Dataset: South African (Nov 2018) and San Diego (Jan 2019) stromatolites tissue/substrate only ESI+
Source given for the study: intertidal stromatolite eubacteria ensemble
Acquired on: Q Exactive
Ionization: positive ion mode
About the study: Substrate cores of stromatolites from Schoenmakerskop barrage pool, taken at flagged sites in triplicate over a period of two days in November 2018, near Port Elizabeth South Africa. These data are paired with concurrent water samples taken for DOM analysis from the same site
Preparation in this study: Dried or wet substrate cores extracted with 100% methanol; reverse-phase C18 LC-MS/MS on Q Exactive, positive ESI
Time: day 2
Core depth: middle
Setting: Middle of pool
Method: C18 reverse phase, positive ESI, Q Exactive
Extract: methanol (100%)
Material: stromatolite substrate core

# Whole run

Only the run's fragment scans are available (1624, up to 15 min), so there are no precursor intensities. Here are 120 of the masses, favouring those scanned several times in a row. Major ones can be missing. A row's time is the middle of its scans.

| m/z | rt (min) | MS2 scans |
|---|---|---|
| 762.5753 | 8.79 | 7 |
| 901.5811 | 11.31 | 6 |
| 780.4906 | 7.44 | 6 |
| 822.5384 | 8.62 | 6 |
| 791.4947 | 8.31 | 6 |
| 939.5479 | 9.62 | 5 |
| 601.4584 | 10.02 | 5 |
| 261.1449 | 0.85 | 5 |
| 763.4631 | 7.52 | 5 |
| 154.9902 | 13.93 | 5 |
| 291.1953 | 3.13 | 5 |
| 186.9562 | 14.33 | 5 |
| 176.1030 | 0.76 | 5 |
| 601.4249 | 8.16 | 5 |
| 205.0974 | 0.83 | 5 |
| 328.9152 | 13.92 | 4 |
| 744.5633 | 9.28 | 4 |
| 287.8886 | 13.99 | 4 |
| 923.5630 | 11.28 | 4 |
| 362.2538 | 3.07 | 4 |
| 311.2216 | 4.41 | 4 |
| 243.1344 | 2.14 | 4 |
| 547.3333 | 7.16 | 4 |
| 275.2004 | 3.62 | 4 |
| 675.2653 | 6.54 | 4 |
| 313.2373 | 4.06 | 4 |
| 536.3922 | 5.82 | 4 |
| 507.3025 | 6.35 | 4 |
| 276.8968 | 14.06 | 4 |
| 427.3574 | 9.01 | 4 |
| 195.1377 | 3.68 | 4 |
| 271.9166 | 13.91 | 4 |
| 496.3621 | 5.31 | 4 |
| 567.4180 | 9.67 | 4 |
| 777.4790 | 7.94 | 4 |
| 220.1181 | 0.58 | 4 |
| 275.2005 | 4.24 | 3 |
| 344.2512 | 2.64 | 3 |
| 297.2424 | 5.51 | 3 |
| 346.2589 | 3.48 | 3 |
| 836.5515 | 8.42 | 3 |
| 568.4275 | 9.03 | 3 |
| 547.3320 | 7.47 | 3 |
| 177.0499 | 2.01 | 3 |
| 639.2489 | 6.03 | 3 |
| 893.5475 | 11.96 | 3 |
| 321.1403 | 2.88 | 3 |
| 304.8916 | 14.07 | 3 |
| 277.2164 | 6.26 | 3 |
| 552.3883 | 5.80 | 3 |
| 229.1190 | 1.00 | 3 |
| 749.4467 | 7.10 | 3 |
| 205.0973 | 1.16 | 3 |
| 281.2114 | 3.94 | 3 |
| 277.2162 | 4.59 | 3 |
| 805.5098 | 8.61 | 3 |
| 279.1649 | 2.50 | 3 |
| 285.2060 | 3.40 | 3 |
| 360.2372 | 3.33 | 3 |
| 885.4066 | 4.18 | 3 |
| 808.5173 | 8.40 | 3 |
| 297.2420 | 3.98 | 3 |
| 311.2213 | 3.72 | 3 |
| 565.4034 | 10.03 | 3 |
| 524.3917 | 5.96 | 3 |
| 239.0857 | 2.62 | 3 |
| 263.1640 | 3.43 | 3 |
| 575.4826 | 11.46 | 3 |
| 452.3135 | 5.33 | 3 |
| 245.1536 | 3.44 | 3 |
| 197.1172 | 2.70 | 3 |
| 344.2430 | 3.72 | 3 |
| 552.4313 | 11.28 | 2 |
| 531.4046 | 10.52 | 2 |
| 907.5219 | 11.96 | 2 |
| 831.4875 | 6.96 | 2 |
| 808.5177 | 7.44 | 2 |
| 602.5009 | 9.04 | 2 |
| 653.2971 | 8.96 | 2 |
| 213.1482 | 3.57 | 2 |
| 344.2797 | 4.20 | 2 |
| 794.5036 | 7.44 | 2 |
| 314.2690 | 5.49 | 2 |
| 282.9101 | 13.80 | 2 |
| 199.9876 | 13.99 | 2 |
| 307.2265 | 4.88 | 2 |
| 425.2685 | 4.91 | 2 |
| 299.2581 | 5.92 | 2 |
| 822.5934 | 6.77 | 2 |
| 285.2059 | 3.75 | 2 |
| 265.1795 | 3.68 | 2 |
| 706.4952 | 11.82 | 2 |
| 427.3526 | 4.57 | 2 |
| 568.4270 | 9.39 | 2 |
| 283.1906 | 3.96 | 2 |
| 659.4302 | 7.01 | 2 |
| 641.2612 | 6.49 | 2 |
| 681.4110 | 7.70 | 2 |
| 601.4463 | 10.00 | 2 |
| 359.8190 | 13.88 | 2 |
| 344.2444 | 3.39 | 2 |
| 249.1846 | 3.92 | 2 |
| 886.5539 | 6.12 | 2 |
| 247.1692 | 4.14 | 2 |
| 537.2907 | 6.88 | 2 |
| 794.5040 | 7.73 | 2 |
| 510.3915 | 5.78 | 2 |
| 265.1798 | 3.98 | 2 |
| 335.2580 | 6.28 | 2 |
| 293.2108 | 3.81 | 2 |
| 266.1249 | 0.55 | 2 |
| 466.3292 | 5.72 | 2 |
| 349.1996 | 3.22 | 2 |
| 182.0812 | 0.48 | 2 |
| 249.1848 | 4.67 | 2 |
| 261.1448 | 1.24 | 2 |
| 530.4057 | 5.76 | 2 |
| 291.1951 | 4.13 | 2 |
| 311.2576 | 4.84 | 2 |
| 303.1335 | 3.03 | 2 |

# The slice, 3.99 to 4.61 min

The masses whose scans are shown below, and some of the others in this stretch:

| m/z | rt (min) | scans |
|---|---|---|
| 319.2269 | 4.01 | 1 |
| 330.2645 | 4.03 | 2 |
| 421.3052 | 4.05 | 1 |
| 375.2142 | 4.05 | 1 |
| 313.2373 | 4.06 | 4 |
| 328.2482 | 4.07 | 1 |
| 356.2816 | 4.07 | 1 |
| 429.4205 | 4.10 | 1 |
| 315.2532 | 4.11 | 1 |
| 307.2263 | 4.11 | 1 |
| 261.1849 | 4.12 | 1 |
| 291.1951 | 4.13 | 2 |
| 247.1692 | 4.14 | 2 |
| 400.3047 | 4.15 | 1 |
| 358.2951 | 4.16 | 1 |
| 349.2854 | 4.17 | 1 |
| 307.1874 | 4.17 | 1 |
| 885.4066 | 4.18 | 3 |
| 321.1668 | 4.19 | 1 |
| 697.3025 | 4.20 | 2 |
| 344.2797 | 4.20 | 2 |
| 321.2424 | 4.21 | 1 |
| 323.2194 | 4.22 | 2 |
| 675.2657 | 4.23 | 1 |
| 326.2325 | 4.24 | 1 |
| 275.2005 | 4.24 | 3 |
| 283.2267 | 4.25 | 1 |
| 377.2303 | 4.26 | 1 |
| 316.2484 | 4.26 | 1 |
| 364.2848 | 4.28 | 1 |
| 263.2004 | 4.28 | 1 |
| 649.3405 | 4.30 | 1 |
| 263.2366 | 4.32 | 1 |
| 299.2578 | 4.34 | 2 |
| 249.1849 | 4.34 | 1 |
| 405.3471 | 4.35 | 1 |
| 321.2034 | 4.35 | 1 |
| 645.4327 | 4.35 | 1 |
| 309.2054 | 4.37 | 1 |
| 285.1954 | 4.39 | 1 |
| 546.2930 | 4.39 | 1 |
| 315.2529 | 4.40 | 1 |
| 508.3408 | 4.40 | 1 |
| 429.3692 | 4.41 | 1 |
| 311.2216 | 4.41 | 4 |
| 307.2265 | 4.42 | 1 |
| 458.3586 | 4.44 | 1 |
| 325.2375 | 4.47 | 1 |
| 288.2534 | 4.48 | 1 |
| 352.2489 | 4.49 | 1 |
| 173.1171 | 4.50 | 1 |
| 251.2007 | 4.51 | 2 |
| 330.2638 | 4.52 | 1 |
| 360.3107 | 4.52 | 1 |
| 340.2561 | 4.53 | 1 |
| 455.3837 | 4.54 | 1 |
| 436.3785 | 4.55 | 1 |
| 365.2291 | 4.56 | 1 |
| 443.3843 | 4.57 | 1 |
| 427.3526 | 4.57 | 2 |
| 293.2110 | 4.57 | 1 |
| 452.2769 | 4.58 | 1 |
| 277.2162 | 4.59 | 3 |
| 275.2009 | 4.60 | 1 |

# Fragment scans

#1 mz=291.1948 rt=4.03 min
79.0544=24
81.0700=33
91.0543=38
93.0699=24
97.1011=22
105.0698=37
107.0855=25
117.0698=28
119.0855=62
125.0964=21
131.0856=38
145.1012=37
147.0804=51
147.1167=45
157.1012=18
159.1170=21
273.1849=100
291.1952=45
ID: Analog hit: FA 18:2;O3 | [M+H-2H2O]+ | delta -2.0157 | -H2. Ion formula C18H27O3+. The link is tentative.
Peak assignments: 291.1952 C18H27O3+ precursor | 273.1849 C18H25O2+ loss of H2O | 159.1170 C12H15+ | 157.1012 C12H13+ | 147.1167 C11H15+ | 147.0804 C10H11O+ | 145.1012 C11H13+ | 131.0856 C10H11+ | 125.0964 C8H13O+ | 119.0855 C9H11+ | 117.0698 C9H9+ | 107.0855 C8H11+ | 105.0698 C8H9+ | 97.1011 C7H13+ | 93.0699 C7H9+ | 91.0543 C7H7+ | 81.0700 C6H9+ | 79.0544 C6H7+

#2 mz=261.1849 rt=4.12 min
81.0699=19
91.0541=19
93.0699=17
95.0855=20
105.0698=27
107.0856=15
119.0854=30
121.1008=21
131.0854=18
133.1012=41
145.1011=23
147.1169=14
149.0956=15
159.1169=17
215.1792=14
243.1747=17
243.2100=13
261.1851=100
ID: Ion formula C17H25O2+; adduct and structure open. (p = 0.99).
Peak assignments: 261.1851 C17H25O2+ precursor | 243.1747 C17H23O+ loss of H2O | 215.1792 C16H23+ loss of CH2O2 | 159.1169 C12H15+ | 149.0956 C10H13O+ | 147.1169 C11H15+ | 145.1011 C11H13+ | 133.1012 C10H13+ | 131.0854 C10H11+ | 119.0854 C9H11+ | 107.0856 C8H11+ | 105.0698 C8H9+ | 95.0855 C7H11+ | 93.0699 C7H9+ | 91.0541 C7H7+ | 81.0699 C6H9+

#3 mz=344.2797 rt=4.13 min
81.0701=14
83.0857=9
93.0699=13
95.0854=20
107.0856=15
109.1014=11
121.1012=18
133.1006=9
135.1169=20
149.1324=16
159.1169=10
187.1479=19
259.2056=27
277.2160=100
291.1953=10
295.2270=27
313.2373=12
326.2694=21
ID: Ion formula probably C19H38NO4+. A better scan would help confirm this. (p = 0.84).
Peak assignments: 326.2694 C19H36NO3+ loss of H2O | 313.2373 C18H33O4+ loss of CH5N | 295.2270 C18H31O3+ | 277.2160 C18H29O2+ | 259.2056 C18H27O+ | 187.1479 C14H19+ | 159.1169 C12H15+ | 149.1324 C11H17+ | 135.1169 C10H15+ | 133.1006 C10H13+ | 109.1014 C8H13+ | 107.0856 C8H11+ | 95.0854 C7H11+ | 93.0699 C7H9+ | 83.0857 C6H11+ | 81.0701 C6H9+

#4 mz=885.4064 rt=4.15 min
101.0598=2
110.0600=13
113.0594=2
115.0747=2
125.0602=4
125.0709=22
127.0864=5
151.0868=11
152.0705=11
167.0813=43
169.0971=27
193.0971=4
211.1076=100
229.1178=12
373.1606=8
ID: By mass alone: 169.0971 C8H13N2O2+, 167.0813 C8H11N2O2+, 152.0705 C8H10NO2+, 151.0868 C8H11N2O+, 127.0864 C6H11N2O+, 125.0709 C6H9N2O+, 110.0600 C6H8NO+.

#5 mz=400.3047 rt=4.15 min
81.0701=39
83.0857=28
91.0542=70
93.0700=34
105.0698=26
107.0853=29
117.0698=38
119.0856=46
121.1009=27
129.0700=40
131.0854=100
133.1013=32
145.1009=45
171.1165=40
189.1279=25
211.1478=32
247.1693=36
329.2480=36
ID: Likely formula C22H38O5 ([M+NH4]+, ion C22H42NO5+). (p = 0.79).
Peak assignments: 329.2480 C22H33O2+ | 211.1478 C16H19+ | 189.1279 C13H17O+ | 171.1165 C13H15+ | 145.1009 C11H13+ | 133.1013 C10H13+ | 131.0854 C10H11+ | 129.0700 C10H9+ | 119.0856 C9H11+ | 117.0698 C9H9+ | 107.0853 C8H11+ | 105.0698 C8H9+ | 93.0700 C7H9+ | 91.0542 C7H7+ | 83.0857 C6H11+ | 81.0701 C6H9+

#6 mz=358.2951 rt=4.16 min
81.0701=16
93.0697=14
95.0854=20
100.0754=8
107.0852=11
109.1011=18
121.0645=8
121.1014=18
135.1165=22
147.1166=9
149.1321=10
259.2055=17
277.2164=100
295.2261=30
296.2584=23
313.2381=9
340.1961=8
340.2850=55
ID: Ion formula C20H40NO4+; adduct and structure open. (p = 0.98). Class: Fatty Acyls.
Peak assignments: 340.2850 C20H38NO3+ loss of H2O | 313.2381 C18H33O4+ loss of C2H7N | 296.2584 C18H34NO2+ loss of C2H6O2 | 295.2261 C18H31O3+ | 277.2164 C18H29O2+ | 259.2055 C18H27O+ | 149.1321 C11H17+ | 147.1166 C11H15+ | 135.1165 C10H15+ | 121.0645 C8H9O+ | 109.1011 C8H13+ | 107.0852 C8H11+ | 100.0754 C5H10NO+ | 95.0854 C7H11+ | 93.0697 C7H9+ | 81.0701 C6H9+

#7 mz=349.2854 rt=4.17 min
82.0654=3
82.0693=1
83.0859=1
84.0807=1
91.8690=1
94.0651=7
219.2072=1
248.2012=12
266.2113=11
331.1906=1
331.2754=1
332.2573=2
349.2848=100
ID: Ion formula C21H37N2O2+; adduct and structure open. (p = 0.98).
Peak assignments: 349.2848 C21H37N2O2+ precursor | 332.2573 C21H34NO2+ loss of NH3 | 331.2754 C21H35N2O+ loss of H2O | 266.2113 C16H28NO2+ loss of C5H9N | 248.2012 C16H26NO+ | 219.2072 C11H27N2O2+ | 94.0651 C6H8N+ | 84.0807 C5H10N+ | 83.0859 C6H11+ | 82.0654 C5H8N+

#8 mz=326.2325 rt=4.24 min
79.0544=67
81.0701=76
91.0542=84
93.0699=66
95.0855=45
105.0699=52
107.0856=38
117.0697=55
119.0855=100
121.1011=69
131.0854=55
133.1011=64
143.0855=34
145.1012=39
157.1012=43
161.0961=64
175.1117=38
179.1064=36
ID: Ion formula C18H32NO4+; adduct and structure open. (p = 1.00).
Peak assignments: 179.1064 C11H15O2+ | 175.1117 C12H15O+ | 161.0961 C11H13O+ | 157.1012 C12H13+ | 145.1012 C11H13+ | 143.0855 C11H11+ | 133.1011 C10H13+ | 131.0854 C10H11+ | 119.0855 C9H11+ | 117.0697 C9H9+ | 107.0856 C8H11+ | 105.0699 C8H9+ | 95.0855 C7H11+ | 93.0699 C7H9+ | 91.0542 C7H7+ | 81.0701 C6H9+ | 79.0544 C6H7+

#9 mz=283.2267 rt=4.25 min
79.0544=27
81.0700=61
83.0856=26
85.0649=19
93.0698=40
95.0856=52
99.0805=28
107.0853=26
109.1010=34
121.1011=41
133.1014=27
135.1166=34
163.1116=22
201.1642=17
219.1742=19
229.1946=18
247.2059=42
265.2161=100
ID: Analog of FA 18:2;O; mass difference -14.0157, -CH2. Formula C17H30O3, [M+H]+. The scaffold is a hypothesis.
Peak assignments: 265.2161 C17H29O2+ loss of H2O | 247.2059 C17H27O+ loss of 2 H2O | 229.1946 C17H25+ loss of 3 H2O | 135.1166 C10H15+ | 133.1014 C10H13+ | 109.1010 C8H13+ | 107.0853 C8H11+ | 99.0805 C6H11O+ | 95.0856 C7H11+ | 93.0698 C7H9+ | 85.0649 C5H9O+ | 83.0856 C6H11+ | 81.0700 C6H9+ | 79.0544 C6H7+

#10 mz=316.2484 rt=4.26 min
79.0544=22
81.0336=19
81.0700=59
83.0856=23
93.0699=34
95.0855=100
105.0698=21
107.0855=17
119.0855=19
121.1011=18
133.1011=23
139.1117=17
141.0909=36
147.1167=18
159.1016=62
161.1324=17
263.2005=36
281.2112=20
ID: Ion formula C17H34NO4+; adduct and structure open. (p = 0.99).
Peak assignments: 281.2112 C17H29O3+ loss of H2O + NH3 | 263.2005 C17H27O2+ loss of 2 H2O + NH3 | 161.1324 C12H17+ | 159.1016 C8H15O3+ | 147.1167 C11H15+ | 141.0909 C8H13O2+ | 139.1117 C9H15O+ | 133.1011 C10H13+ | 119.0855 C9H11+ | 107.0855 C8H11+ | 105.0698 C8H9+ | 95.0855 C7H11+ | 93.0699 C7H9+ | 83.0856 C6H11+ | 81.0700 C6H9+ | 81.0336 C5H5O+ | 79.0544 C6H7+

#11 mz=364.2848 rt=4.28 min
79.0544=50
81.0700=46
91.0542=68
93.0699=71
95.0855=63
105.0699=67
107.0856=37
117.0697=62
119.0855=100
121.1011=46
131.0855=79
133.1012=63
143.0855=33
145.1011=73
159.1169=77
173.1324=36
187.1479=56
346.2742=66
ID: Ion formula C22H38NO3+; adduct and structure open. (p = 1.00).
Peak assignments: 346.2742 C22H36NO2+ loss of H2O | 187.1479 C14H19+ | 173.1324 C13H17+ | 159.1169 C12H15+ | 145.1011 C11H13+ | 143.0855 C11H11+ | 133.1012 C10H13+ | 131.0855 C10H11+ | 119.0855 C9H11+ | 117.0697 C9H9+ | 107.0856 C8H11+ | 105.0699 C8H9+ | 95.0855 C7H11+ | 93.0699 C7H9+ | 91.0542 C7H7+ | 81.0700 C6H9+ | 79.0544 C6H7+

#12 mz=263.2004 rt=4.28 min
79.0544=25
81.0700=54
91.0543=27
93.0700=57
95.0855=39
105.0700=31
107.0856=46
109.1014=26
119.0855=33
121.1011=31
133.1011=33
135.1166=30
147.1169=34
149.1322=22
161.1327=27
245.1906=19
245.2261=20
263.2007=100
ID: Ion formula C17H27O2+; adduct and structure open. (p = 1.00).
Peak assignments: 263.2007 C17H27O2+ precursor | 245.1906 C17H25O+ loss of H2O | 161.1327 C12H17+ | 149.1322 C11H17+ | 147.1169 C11H15+ | 135.1166 C10H15+ | 133.1011 C10H13+ | 119.0855 C9H11+ | 109.1014 C8H13+ | 107.0856 C8H11+ | 105.0700 C8H9+ | 95.0855 C7H11+ | 93.0700 C7H9+ | 91.0543 C7H7+ | 81.0700 C6H9+ | 79.0544 C6H7+

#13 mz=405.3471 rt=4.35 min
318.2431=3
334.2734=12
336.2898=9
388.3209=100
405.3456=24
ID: Ion formula C25H45N2O2+; adduct and structure open. (p = 0.99).
Peak assignments: 405.3456 C25H45N2O2+ precursor | 388.3209 C25H42NO2+ loss of NH3 | 336.2898 C21H38NO2+ loss of C4H7N | 334.2734 C21H36NO2+ loss of C4H9N

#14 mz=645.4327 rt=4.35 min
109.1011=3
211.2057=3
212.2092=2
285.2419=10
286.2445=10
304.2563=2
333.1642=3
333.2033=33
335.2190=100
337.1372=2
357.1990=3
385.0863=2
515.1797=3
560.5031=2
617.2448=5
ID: Ion formula probably C36H62NaO8+. (p = 0.90).
Peak assignments: 335.2190 C18H32NaO4+ | 333.2033 C18H30NaO4+ | 285.2419 C17H33O3+

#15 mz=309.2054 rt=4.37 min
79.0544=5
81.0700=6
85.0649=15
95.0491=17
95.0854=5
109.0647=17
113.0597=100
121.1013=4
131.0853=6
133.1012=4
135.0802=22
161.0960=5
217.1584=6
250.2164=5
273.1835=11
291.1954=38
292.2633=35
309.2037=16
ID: Ion formula C18H29O4+; adduct and structure open. (p = 0.97).
Chance of each structure for C18H28O4 [M+H]+: 9-L1-PhytoP (LMFA02030005), CCC1=C(C=CC(O)CCCCCCCC(=O)O)CCC1=O: 0.11 | not listed: 0.89
Peak assignments: 309.2037 C18H29O4+ precursor | 291.1954 C18H27O3+ loss of H2O | 217.1584 C15H21O+ loss of C3H8O3 | 161.0960 C11H13O+ | 135.0802 C9H11O+ | 133.1012 C10H13+ | 131.0853 C10H11+ | 113.0597 C6H9O2+ | 109.0647 C7H9O+ | 95.0854 C7H11+ | 95.0491 C6H7O+ | 85.0649 C5H9O+ | 81.0700 C6H9+ | 79.0544 C6H7+

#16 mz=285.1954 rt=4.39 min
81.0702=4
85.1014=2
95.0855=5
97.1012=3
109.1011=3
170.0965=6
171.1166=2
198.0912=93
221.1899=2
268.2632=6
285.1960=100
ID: By mass alone: 170.0965 C12H12N+, 95.0855 C7H11+. Tentative formulas, best first: C18H25N2O+, score 0.35.

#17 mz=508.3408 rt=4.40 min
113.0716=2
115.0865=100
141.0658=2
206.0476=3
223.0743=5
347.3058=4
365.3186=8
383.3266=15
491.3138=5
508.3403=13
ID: Likely formula C24H49N3O6S ([M+H]+, ion C24H50N3O6S+). (p = 0.98).
Peak assignments: 508.3403 C24H50N3O6S+ precursor | 491.3138 C24H47N2O6S+ loss of NH3 | 383.3266 C22H43N2O3+ | 223.0743 C7H15N2O4S+ | 115.0865 C5H11N2O+

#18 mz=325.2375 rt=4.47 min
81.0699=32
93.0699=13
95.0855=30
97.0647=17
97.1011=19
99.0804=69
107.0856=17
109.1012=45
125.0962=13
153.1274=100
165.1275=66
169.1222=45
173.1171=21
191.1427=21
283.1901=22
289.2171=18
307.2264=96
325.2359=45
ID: Likely formula C19H32O4 ([M+H]+, ion C19H33O4+). (p = 0.82).
Peak assignments: 325.2359 C19H33O4+ precursor | 307.2264 C19H31O3+ loss of H2O | 289.2171 C19H29O2+ loss of 2 H2O | 283.1901 C16H27O4+ loss of C3H6 | 191.1427 C13H19O+ | 173.1171 C9H17O3+ | 169.1222 C10H17O2+ | 165.1275 C11H17O+ | 153.1274 C10H17O+ | 125.0962 C8H13O+ | 109.1012 C8H13+ | 107.0856 C8H11+ | 99.0804 C6H11O+ | 97.1011 C7H13+ | 97.0647 C6H9O+ | 95.0855 C7H11+ | 93.0699 C7H9+ | 81.0699 C6H9+

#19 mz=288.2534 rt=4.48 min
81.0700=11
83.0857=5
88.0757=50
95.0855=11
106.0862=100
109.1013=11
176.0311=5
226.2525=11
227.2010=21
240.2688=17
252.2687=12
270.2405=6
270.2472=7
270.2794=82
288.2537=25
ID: Likely Lauryl diethanolamide, CCCCCCCCCCCC(=O)N(CCO)CCO or a close isomer (C16H33NO3, [M+H]+). (p = 0.74). Class: Fatty Acyls.
Peak assignments: 288.2537 C16H34NO3+ precursor | 227.2010 C14H27O2+ loss of C2H7NO | 226.2525 C15H32N+ loss of CH2O3 | 109.1013 C8H13+ | 106.0862 C4H12NO2+ | 95.0855 C7H11+ | 88.0757 C4H10NO+ | 83.0857 C6H11+ | 81.0700 C6H9+

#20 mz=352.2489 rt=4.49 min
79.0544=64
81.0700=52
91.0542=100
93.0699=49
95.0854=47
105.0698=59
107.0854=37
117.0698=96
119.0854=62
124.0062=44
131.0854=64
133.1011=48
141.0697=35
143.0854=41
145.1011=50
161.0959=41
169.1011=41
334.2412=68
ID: Likely formula C20H30O4 ([M+NH4]+, ion C20H34NO4+). (p = 0.96).
Peak assignments: 169.1011 C13H13+ | 161.0959 C11H13O+ | 145.1011 C11H13+ | 143.0854 C11H11+ | 141.0697 C11H9+ | 133.1011 C10H13+ | 131.0854 C10H11+ | 119.0854 C9H11+ | 117.0698 C9H9+ | 107.0854 C8H11+ | 105.0698 C8H9+ | 95.0854 C7H11+ | 93.0699 C7H9+ | 91.0542 C7H7+ | 81.0700 C6H9+ | 79.0544 C6H7+

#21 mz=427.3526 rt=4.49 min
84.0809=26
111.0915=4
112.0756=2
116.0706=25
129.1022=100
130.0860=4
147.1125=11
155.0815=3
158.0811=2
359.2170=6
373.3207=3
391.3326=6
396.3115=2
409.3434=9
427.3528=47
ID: A weak lead: FA 18:1;O amide of lysine, C24H46N2O4, [M+H]+. (p = 0.59).
Peak assignments: 427.3528 C24H47N2O4+ precursor | 409.3434 C24H45N2O3+ loss of H2O | 391.3326 C24H43N2O2+ loss of 2 H2O | 147.1125 C6H15N2O2+ | 129.1022 C6H13N2O+ | 116.0706 C5H10NO2+ | 84.0809 C5H10N+

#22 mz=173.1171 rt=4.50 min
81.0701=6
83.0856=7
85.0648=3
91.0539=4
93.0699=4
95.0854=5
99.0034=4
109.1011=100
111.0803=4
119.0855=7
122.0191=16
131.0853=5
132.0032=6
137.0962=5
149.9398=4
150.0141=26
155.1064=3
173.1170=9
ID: Likely formula C9H16O3 ([M+H]+, ion C9H17O3+). (p = 0.92).
Chance of each structure for C9H16O3 [M+H]+: FA 9:1+1O, O=CCCCCCCCC(=O)O: 0.07 | 8-oxo-nonanoic acid, CC(=O)CCCCCCC(=O)O: 0.07 | not listed: 0.86
Peak assignments: 173.1170 C9H17O3+ precursor | 137.0962 C9H13O+ loss of 2 H2O | 119.0855 C9H11+ loss of 3 H2O | 109.1011 C8H13+ loss of CH2O2 + H2O | 95.0854 C7H11+ loss of C2H6O3 | 83.0856 C6H11+ loss of C3H6O3 | 81.0701 C6H9+ loss of C3H8O3

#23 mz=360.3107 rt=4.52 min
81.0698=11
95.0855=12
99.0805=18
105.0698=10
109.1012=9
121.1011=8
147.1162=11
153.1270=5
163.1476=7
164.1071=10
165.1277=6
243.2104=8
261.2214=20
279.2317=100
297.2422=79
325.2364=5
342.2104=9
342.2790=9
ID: Likely formula C20H38O4 ([M+NH4]+, ion C20H42NO4+). (p = 0.88). Class: Fatty Acyls.
Peak assignments: 297.2422 C18H33O3+ | 279.2317 C18H31O2+ | 261.2214 C18H29O+ | 243.2104 C18H27+ | 165.1277 C11H17O+ | 164.1071 C10H14NO+ | 163.1476 C12H19+ | 153.1270 C10H17O+ | 147.1162 C11H15+ | 109.1012 C8H13+ | 105.0698 C8H9+ | 99.0805 C6H11O+ | 95.0855 C7H11+ | 81.0698 C6H9+

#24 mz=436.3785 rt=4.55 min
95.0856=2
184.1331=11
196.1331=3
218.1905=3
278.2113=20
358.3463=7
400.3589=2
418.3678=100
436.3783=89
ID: Ion formula C27H50NO3+; adduct and structure open. (p = 1.00).
Peak assignments: 436.3783 C27H50NO3+ precursor | 418.3678 C27H48NO2+ loss of H2O | 358.3463 C25H44N+ loss of C2H6O3 | 278.2113 C17H28NO2+ | 184.1331 C10H18NO2+

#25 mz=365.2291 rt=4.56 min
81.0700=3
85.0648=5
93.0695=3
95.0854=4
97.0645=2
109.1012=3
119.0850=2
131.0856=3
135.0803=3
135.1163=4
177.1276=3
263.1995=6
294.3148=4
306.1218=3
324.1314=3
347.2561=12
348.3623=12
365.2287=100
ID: Ion formula probably C19H34NaO5+. This ion alone may not settle the call. (p = 0.60).
Peak assignments: 365.2287 C19H34NaO5+ precursor | 263.1995 C17H27O2+ | 177.1276 C12H17O+ | 135.1163 C10H15+ | 135.0803 C9H11O+ | 131.0856 C10H11+ | 119.0850 C9H11+ | 109.1012 C8H13+ | 97.0645 C6H9O+ | 95.0854 C7H11+ | 93.0695 C7H9+ | 85.0648 C5H9O+ | 81.0700 C6H9+

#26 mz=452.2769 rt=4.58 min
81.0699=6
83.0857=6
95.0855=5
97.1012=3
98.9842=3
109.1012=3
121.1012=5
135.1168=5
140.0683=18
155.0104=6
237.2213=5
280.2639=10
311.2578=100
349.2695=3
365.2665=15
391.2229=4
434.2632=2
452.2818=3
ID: [M+H]+ of LPE 16:1, C21H42NO7P (rule-based lipid annotation). Double-bond position and branching are not determined.
Peak assignments: 452.2818 C21H43NO7P+ precursor | 311.2578 C19H35O3+ | 280.2639 C18H34NO+ | 237.2213 C16H29O+ | 155.0104 C3H8O5P+ | 135.1168 C10H15+ | 95.0855 C7H11+ | 83.0857 C6H11+ | 81.0699 C6H9+

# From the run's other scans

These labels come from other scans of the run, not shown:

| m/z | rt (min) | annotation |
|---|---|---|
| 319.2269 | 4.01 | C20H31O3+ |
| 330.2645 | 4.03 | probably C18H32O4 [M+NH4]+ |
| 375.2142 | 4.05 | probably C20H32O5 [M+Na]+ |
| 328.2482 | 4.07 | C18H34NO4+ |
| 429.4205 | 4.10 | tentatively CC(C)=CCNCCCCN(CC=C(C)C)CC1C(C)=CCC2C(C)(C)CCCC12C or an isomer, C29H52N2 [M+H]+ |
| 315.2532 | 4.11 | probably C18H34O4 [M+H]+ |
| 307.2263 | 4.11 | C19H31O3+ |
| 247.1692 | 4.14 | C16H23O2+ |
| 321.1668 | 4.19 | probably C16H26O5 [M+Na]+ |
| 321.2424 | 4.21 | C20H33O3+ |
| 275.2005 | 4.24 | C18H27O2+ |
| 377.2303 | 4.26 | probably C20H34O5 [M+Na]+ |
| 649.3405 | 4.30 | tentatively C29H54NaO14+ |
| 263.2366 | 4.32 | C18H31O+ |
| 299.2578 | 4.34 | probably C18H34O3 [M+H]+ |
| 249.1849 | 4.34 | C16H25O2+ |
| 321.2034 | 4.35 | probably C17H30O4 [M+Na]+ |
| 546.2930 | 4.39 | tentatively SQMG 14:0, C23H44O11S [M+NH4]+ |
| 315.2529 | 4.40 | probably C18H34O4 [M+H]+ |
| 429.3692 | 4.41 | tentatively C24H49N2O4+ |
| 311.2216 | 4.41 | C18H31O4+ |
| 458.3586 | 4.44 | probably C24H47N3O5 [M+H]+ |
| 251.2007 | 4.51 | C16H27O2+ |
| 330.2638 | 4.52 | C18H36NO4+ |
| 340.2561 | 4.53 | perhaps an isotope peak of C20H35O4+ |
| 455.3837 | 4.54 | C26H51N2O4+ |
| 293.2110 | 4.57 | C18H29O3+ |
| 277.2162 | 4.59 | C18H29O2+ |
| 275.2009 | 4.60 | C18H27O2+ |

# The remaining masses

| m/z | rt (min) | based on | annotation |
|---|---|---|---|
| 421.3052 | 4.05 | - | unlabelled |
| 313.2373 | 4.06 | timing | probably [M+H]+ of the molecule that gives 330.2645 (C18H32O4) |
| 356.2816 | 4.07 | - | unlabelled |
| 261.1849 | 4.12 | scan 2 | C17H25O2+ |
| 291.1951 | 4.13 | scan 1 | C18H27O3+ |
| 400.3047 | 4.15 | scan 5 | probably C22H38O5 [M+NH4]+ |
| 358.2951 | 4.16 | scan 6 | C20H40NO4+ |
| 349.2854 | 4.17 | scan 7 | C21H37N2O2+ |
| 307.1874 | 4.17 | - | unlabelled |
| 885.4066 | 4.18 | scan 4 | unlabelled |
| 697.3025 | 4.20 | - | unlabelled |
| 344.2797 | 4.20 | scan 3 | tentatively C19H38NO4+ |
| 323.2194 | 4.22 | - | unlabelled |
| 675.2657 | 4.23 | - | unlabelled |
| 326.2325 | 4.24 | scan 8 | C18H32NO4+ |
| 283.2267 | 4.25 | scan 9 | probably C17H30O3 [M+H]+ |
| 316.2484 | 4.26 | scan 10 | C17H34NO4+ |
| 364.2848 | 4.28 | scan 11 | C22H38NO3+ |
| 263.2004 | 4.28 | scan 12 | C17H27O2+ |
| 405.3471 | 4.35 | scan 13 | C25H45N2O2+ |
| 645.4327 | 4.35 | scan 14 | tentatively C36H62NaO8+ |
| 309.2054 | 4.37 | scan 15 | C18H29O4+ |
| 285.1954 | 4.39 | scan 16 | unlabelled |
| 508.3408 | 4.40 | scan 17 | probably C24H49N3O6S [M+H]+ |
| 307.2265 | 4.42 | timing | probably [M+H-H2O]+ of the molecule that gives 325.2375 (C19H32O4) |
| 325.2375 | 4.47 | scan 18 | probably C19H32O4 [M+H]+ |
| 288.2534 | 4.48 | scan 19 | likely Lauryl diethanolamide or an isomer, C16H33NO3 [M+H]+, usually a lab contaminant |
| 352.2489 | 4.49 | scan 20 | probably C20H30O4 [M+NH4]+ |
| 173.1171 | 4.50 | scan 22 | probably C9H16O3 [M+H]+ |
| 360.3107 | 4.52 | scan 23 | probably C20H38O4 [M+NH4]+ |
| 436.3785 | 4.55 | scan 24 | C27H50NO3+ |
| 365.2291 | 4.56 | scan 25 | tentatively C19H34NaO5+ |
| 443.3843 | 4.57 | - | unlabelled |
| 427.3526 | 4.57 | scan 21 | tentatively FA 18:1;O amide of lysine, C24H46N2O4 [M+H]+ |
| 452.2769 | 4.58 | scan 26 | LPE 16:1, C21H42NO7P [M+H]+ |

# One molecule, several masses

- At 4.03 min, 2 masses probably come from one molecule, C18H32O4: 330.2645 [M+NH4]+ and 313.2373 [M+H]+.
- At 4.47 min, 2 masses probably come from one molecule, C19H32O4: 325.2375 [M+H]+ and 307.2265 [M+H-H2O]+.